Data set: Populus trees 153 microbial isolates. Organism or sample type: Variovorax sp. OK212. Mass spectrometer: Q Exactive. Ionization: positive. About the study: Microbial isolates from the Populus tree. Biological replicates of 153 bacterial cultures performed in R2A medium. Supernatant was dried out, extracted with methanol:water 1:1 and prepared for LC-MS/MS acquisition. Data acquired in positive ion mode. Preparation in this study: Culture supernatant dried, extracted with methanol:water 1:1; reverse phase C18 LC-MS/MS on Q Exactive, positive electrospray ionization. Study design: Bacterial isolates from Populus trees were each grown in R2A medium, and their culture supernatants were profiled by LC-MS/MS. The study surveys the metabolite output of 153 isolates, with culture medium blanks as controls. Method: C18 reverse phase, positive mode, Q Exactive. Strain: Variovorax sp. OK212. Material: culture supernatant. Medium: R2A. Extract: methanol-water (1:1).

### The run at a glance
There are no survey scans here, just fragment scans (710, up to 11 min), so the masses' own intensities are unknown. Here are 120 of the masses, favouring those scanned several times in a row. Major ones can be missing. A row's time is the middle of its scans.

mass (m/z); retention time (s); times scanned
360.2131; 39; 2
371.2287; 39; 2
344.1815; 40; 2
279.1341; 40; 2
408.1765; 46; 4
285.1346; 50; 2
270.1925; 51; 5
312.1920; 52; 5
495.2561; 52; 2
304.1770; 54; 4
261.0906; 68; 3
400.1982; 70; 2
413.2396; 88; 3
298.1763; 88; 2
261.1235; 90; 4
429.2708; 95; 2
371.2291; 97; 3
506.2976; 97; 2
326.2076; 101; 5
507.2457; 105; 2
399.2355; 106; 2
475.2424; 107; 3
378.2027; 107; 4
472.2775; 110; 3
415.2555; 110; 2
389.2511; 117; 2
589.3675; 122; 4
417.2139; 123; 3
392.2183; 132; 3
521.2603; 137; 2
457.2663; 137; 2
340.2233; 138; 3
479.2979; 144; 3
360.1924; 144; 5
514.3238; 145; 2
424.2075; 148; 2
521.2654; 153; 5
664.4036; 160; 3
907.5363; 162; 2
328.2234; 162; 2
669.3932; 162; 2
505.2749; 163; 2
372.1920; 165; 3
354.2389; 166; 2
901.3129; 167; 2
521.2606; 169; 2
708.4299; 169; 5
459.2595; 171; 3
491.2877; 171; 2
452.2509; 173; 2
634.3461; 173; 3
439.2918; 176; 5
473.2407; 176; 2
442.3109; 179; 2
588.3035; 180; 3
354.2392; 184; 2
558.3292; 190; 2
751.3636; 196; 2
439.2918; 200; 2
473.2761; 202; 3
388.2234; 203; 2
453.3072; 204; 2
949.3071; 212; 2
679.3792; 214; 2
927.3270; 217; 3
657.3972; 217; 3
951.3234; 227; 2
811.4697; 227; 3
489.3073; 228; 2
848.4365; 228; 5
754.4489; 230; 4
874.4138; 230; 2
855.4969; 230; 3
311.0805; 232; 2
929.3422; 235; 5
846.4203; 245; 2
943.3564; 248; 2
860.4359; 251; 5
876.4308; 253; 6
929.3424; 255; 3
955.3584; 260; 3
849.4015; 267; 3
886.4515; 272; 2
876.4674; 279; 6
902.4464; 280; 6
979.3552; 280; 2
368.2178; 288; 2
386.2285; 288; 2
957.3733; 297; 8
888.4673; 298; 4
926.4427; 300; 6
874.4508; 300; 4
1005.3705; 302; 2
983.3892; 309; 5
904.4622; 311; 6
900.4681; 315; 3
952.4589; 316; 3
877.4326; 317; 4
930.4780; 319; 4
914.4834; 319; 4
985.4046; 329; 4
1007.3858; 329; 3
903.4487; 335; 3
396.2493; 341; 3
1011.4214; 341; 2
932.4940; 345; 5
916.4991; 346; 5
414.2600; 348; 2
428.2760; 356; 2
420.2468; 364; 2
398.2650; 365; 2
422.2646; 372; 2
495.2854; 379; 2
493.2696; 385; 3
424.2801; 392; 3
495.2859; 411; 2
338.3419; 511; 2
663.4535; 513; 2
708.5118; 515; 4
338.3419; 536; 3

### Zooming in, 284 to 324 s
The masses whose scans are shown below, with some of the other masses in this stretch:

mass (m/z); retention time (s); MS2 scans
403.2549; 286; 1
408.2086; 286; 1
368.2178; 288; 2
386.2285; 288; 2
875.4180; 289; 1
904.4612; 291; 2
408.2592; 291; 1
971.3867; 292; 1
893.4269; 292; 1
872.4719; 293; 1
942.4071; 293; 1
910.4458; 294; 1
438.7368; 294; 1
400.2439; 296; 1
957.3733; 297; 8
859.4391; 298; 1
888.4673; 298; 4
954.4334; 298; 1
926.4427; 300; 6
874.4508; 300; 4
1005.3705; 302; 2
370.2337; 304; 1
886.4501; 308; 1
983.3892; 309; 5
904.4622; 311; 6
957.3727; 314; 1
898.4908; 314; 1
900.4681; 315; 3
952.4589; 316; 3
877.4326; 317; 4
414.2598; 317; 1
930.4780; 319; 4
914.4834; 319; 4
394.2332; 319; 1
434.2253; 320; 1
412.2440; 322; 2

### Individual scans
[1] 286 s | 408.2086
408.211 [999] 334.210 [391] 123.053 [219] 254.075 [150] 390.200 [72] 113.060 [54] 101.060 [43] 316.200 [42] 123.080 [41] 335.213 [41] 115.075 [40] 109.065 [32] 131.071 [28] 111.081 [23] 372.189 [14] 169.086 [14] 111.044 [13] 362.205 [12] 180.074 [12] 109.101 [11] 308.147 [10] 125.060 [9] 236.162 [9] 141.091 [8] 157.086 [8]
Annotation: Likely formula C18H31N3O6 ([M+Na]+, ion C18H31N3NaO6+). This ion alone may not settle the call.
Annotated peaks:
  101.060 = C5H9O2+
  109.065 = C7H9O+
  111.081 = C7H11O+
  113.060 = C6H9O2+
  115.075 = C6H11O2+
  123.053 = C4H8N2NaO+
  123.080 = C8H11O+
  131.071 = C6H11O3+
  254.075 = C8H13N3NaO5+ (C10H18O lost)
  316.200 = C16H27N3NaO2+ (C2H4O4 lost)
  334.210 = C16H29N3NaO3+ (C2H2O3 lost)
  390.200 = C18H29N3NaO5+ (H2O lost)
  408.211 = C18H31N3NaO6+ precursor

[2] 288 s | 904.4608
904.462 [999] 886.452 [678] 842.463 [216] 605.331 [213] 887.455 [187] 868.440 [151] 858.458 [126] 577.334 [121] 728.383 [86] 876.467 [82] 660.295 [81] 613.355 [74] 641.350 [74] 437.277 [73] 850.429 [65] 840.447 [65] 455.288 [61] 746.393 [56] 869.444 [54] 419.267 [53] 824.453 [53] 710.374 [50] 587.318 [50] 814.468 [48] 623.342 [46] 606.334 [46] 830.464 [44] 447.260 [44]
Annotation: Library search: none. No confident formula. Precursor loses H2O to 886.452, CO to 876.467, 2 H2O to 868.440, CH2O2 to 858.458.

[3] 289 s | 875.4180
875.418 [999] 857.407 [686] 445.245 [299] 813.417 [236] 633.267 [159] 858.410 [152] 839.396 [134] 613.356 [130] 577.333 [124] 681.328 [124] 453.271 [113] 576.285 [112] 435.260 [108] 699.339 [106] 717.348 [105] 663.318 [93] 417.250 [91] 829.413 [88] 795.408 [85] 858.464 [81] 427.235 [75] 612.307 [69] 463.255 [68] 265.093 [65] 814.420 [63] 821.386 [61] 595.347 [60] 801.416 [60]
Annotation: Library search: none. No confident formula. Precursor loses H2O to 857.407, 2 H2O to 839.396, CH2O2 to 829.413.

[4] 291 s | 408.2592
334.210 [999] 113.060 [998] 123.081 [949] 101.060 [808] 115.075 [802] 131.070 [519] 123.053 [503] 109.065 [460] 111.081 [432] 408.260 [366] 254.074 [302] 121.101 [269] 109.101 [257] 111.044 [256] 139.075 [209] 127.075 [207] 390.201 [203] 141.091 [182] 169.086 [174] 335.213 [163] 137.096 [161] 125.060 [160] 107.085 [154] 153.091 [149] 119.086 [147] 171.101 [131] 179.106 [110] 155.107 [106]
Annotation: Best ion formula, uncertain: C19H38NO8+.
Annotated peaks:
  101.060 = C5H9O2+
  107.085 = C8H11+
  109.065 = C7H9O+
  109.101 = C8H13+
  111.044 = C6H7O2+
  111.081 = C7H11O+
  113.060 = C6H9O2+
  115.075 = C6H11O2+
  119.086 = C9H11+
  121.101 = C9H13+
  123.081 = C8H11O+
  127.075 = C7H11O2+
  131.070 = C6H11O3+
  137.096 = C9H13O+
  139.075 = C8H11O2+
  141.091 = C8H13O2+
  153.091 = C9H13O2+
  155.107 = C9H15O2+
  169.086 = C9H13O3+
  171.101 = C9H15O3+
  179.106 = C11H15O2+
  408.260 = C19H38NO8+ precursor

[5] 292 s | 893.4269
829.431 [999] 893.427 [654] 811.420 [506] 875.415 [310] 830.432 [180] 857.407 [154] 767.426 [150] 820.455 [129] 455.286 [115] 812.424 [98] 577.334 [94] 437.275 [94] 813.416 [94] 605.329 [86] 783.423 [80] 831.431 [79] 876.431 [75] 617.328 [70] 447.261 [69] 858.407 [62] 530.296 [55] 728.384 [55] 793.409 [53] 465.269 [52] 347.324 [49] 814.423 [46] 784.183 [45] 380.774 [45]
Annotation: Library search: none. No confident formula. Precursor loses H2O to 875.415, 2 H2O to 857.407.

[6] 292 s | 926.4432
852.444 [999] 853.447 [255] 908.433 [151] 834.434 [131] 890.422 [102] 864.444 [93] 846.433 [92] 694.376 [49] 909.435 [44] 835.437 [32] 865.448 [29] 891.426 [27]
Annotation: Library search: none. No confident formula. Precursor loses H2O to 908.433, 2 H2O to 890.422, C2H2O3 to 852.444.

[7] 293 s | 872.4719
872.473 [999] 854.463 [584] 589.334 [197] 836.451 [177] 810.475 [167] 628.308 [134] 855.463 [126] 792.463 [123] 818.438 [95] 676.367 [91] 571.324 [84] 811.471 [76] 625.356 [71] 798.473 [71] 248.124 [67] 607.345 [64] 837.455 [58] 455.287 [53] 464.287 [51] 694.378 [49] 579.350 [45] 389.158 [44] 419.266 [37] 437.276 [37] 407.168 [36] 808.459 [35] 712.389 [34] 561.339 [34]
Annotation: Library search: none. No confident formula. Precursor loses H2O to 854.463, 2 H2O to 836.451, C2H2O3 to 798.473.

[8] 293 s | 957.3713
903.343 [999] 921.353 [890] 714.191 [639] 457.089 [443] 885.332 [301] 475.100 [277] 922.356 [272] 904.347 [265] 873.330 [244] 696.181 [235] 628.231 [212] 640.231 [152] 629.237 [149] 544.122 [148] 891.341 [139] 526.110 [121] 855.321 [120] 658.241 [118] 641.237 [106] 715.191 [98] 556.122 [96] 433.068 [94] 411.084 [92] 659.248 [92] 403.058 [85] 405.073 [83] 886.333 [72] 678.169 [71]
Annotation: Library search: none. No confident formula. Precursor loses 2 H2O to 921.353, 3 H2O to 903.343.

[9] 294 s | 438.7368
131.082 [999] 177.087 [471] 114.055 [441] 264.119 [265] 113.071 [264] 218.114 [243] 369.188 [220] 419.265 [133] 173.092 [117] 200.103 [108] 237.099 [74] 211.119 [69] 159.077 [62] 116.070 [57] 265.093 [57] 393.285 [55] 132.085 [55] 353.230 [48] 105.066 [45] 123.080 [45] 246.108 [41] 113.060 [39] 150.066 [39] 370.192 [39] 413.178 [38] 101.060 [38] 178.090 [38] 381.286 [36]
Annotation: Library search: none. No confident formula. Low-mass fragments fit 173.092 C7H13N2O3+, 159.077 C6H11N2O3+, 131.082 C5H11N2O2+, 116.070 C5H10NO2+, 114.055 C5H8NO2+, 113.071 C5H9N2O+.

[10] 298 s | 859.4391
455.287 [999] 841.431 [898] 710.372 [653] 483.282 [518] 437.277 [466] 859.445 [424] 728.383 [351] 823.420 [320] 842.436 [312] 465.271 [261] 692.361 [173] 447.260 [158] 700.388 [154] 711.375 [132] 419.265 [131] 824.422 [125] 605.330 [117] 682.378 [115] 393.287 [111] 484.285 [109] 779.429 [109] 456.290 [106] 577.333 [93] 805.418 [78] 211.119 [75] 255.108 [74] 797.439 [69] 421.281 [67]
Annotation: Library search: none. No confident formula. Precursor loses H2O to 841.431, 2 H2O to 823.420.

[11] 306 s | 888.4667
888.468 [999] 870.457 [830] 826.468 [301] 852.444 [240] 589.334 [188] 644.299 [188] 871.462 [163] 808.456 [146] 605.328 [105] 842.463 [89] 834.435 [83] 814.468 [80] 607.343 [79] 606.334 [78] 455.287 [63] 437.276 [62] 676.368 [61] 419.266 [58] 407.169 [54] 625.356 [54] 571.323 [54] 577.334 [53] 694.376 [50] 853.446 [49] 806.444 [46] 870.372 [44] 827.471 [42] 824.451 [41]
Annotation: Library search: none. No confident formula. Precursor loses H2O to 870.457, 2 H2O to 852.444, CH2O2 to 842.463.

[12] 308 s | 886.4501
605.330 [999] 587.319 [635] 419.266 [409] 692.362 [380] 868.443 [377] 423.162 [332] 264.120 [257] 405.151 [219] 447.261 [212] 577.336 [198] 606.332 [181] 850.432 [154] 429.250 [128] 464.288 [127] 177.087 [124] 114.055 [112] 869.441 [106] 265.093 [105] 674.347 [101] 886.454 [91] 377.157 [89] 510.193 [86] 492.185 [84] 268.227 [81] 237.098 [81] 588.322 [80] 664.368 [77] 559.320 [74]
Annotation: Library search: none. No confident formula. Precursor loses 2 H2O to 850.432. Low-mass fragments fit 114.055 C5H8NO2+.

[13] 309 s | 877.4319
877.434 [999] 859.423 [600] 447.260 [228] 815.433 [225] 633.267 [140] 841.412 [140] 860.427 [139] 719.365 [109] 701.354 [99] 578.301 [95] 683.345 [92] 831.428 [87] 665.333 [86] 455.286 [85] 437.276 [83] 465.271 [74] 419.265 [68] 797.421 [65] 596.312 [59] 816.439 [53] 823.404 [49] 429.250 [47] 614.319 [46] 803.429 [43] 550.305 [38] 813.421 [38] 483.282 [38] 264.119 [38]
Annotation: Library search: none. No confident formula. Precursor loses H2O to 859.423, 2 H2O to 841.412, CH2O2 to 831.428.

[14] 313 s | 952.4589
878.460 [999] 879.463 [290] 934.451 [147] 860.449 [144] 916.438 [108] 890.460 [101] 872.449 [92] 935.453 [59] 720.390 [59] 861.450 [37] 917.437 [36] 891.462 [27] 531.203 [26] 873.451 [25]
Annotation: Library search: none. No confident formula. Precursor loses H2O to 934.451, 2 H2O to 916.438, C2H2O3 to 878.460.

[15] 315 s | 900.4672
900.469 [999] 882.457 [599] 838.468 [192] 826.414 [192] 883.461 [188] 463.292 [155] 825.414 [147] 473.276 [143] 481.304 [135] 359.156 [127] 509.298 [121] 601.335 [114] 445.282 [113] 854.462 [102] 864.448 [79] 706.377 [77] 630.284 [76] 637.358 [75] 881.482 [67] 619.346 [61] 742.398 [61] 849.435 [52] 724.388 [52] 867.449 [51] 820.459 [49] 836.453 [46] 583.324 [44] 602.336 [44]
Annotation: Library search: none. No confident formula. Precursor loses H2O to 882.457, 2 H2O to 864.448, CH2O2 to 854.462.

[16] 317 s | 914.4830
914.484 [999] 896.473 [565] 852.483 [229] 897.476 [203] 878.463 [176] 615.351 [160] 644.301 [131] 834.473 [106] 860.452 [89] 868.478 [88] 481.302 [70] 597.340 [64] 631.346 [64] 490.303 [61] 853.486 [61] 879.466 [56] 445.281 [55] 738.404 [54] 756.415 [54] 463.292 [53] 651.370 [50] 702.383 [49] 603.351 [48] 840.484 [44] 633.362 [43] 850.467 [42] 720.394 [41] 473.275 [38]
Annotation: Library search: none. No confident formula. Precursor loses H2O to 896.473, 2 H2O to 878.463, CH2O2 to 868.478, 3 H2O to 860.452.

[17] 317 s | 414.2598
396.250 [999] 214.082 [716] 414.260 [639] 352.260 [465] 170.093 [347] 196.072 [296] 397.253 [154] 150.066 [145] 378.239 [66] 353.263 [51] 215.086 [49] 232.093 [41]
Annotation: Best ion formula, uncertain: C20H36N3O6+.
Annotated peaks:
  150.066 = C7H8N3O+
  170.093 = C7H12N3O2+
  196.072 = C8H10N3O3+
  214.082 = C8H12N3O4+
  232.093 = C8H14N3O5+ (C12H22O lost)
  352.260 = C19H34N3O3+ (CH2O3 lost)
  378.239 = C20H32N3O4+ (2 H2O lost)
  396.250 = C20H34N3O5+ (H2O lost)
  414.260 = C20H36N3O6+ precursor

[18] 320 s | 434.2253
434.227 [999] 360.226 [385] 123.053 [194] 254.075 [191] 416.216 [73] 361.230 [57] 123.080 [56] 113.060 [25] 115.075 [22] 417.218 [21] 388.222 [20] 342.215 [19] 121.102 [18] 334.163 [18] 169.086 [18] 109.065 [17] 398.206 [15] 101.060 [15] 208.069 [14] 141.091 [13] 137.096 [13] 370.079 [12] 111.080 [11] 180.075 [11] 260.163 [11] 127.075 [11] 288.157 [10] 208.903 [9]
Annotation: Best ion formula, uncertain: C20H33N3NaO6+. Likely class: Carboxylic acids and derivatives. This ion alone may not settle the call.
Annotated peaks:
  109.065 = C7H9O+
  113.060 = C6H9O2+
  115.075 = C6H11O2+
  121.102 = C9H13+
  123.053 = C4H8N2NaO+
  123.080 = C8H11O+
  169.086 = C9H13O3+
  254.075 = C8H13N3NaO5+ (C12H20O lost)
  334.163 = C16H25NNaO5+ (C4H8N2O lost)
  342.215 = C18H29N3NaO2+ (C2H4O4 lost)
  360.226 = C18H31N3NaO3+ (C2H2O3 lost)
  388.222 = C19H31N3NaO4+ (CH2O2 lost)
  416.216 = C20H31N3NaO5+ (H2O lost)
  434.227 = C20H33N3NaO6+ precursor

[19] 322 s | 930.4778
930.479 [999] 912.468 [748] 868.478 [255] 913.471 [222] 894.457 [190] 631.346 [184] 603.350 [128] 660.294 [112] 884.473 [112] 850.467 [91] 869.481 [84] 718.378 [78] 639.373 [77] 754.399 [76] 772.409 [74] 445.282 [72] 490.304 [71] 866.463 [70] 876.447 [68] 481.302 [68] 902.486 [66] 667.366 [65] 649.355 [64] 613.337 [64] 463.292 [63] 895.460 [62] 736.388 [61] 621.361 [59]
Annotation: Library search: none. No confident formula. Precursor loses H2O to 912.468, 2 H2O to 894.457, CH2O2 to 884.473.

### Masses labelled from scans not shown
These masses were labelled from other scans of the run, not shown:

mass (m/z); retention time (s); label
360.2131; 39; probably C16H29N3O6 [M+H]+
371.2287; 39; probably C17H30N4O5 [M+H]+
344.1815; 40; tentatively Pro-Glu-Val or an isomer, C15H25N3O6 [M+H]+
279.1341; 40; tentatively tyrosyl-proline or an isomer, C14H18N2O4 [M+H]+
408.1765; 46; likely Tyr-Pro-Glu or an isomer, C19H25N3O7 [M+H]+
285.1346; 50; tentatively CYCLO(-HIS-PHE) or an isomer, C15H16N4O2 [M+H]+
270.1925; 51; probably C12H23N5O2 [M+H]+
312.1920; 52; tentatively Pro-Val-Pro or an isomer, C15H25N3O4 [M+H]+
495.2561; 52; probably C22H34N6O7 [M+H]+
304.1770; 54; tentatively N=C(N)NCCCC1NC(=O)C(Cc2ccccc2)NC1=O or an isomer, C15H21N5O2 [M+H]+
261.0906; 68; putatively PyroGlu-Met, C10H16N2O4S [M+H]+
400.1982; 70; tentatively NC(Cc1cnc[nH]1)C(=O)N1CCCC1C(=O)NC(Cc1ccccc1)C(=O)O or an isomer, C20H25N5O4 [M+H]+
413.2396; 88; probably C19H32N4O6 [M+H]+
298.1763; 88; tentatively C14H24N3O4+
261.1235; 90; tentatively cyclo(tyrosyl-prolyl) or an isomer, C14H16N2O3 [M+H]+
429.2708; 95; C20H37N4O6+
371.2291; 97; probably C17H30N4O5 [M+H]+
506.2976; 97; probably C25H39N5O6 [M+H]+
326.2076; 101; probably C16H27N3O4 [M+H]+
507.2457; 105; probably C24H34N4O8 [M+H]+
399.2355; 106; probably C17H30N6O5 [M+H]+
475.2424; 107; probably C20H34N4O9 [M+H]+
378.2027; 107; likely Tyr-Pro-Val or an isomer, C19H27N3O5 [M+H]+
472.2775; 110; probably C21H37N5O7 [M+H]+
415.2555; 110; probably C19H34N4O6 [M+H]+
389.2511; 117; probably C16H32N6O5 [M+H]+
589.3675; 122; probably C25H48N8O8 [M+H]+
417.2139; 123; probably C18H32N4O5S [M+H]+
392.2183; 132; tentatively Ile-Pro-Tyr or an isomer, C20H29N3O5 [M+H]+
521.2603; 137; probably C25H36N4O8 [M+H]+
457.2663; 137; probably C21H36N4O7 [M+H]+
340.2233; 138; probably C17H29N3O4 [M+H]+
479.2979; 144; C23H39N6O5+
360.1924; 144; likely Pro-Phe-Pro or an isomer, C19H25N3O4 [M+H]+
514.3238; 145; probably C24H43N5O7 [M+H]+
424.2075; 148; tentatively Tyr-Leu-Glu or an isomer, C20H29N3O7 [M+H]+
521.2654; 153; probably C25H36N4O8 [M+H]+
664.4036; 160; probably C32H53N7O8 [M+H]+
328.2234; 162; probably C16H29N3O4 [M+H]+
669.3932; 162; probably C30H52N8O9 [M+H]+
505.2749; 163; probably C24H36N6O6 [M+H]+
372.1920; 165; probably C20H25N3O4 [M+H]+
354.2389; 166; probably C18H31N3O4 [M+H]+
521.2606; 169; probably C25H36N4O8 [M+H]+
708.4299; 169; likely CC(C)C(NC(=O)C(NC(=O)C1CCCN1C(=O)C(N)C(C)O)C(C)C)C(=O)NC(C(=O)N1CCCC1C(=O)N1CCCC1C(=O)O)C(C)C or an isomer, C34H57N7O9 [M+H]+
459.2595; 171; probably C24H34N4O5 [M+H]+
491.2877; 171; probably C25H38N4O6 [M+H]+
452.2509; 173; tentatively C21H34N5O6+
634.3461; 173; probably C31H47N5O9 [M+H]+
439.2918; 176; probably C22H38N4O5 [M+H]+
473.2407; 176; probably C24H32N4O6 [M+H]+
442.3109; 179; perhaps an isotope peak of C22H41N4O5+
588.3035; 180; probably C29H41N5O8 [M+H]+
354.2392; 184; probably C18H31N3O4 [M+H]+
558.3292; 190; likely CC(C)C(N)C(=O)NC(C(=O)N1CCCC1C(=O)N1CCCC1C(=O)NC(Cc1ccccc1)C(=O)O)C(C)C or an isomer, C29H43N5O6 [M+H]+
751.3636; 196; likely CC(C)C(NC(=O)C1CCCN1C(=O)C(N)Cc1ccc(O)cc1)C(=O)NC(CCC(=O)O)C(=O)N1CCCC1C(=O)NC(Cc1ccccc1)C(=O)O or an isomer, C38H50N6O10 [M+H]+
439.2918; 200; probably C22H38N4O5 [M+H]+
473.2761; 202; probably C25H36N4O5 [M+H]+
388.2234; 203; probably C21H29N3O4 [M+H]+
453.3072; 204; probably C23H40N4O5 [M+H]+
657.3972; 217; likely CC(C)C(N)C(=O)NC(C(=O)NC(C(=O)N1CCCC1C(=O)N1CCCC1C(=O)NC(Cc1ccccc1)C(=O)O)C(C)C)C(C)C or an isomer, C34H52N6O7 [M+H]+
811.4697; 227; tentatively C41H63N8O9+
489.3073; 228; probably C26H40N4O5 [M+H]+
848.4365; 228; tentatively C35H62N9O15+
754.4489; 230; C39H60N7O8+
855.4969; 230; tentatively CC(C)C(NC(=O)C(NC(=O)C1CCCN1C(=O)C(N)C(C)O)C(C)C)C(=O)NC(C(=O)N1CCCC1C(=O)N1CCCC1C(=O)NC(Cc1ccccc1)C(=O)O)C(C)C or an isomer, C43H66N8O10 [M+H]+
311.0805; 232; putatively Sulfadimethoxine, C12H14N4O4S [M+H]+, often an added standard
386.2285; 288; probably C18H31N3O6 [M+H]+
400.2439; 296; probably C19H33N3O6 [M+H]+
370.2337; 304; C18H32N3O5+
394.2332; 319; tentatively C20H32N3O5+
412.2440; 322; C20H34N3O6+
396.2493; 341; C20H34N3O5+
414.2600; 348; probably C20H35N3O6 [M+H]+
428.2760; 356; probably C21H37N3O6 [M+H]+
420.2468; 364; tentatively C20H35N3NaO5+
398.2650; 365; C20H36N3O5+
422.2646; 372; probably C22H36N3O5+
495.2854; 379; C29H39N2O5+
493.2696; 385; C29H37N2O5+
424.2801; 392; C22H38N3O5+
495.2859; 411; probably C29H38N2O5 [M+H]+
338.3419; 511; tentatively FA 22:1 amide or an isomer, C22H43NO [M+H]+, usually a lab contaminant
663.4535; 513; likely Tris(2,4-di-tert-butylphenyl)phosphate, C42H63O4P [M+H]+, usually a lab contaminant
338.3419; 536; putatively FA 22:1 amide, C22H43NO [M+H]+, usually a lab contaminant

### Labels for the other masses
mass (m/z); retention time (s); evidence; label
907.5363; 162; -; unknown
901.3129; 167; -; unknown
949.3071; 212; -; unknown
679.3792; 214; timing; probably [M+Na]+ of the molecule that gives 657.3972 (C34H52N6O7)
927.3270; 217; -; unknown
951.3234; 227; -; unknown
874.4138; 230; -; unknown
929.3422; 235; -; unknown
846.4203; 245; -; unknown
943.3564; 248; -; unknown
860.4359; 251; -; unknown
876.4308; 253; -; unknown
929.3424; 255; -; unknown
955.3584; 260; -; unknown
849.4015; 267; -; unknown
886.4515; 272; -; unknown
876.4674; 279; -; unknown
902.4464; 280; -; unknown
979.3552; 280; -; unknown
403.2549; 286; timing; probably [M+NH4]+ of the molecule that gives 386.2285 (C18H31N3O6)
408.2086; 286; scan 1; probably C18H31N3O6 [M+Na]+
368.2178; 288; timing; probably [M+H-H2O]+ of the molecule that gives 386.2285 (C18H31N3O6)
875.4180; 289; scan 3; unknown
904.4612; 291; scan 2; unknown
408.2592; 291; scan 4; tentatively C19H38NO8+
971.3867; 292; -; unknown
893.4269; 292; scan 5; unknown
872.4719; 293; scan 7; unknown
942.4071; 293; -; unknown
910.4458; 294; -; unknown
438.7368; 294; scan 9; unknown
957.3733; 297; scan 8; unknown
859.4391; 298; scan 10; unknown
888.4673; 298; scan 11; unknown
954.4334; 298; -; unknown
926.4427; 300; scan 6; unknown
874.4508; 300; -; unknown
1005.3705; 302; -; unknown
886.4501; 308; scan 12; unknown
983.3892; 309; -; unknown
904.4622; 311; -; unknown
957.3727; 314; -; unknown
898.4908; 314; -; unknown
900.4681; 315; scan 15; unknown
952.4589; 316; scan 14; unknown
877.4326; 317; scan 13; unknown
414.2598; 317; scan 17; tentatively C20H36N3O6+
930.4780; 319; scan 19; unknown
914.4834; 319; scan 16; unknown
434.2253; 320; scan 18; tentatively C20H33N3NaO6+
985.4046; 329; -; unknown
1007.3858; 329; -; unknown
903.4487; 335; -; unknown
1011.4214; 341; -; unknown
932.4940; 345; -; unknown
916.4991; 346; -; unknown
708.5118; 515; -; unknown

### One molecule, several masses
- At 217 s, 2 masses probably come from one molecule, likely CC(C)C(N)C(=O)NC(C(=O)NC(C(=O)N1CCCC1C(=O)N1CCCC1C(=O)NC(Cc1ccccc1)C(=O)O)C(C)C)C(C)C or an isomer (C34H52N6O7): 657.3972 [M+H]+ and 679.3792 [M+Na]+.
- At 288 s, 3 masses probably come from one molecule, C18H31N3O6: 386.2285 [M+H]+, 403.2549 [M+NH4]+ and 368.2178 [M+H-H2O]+.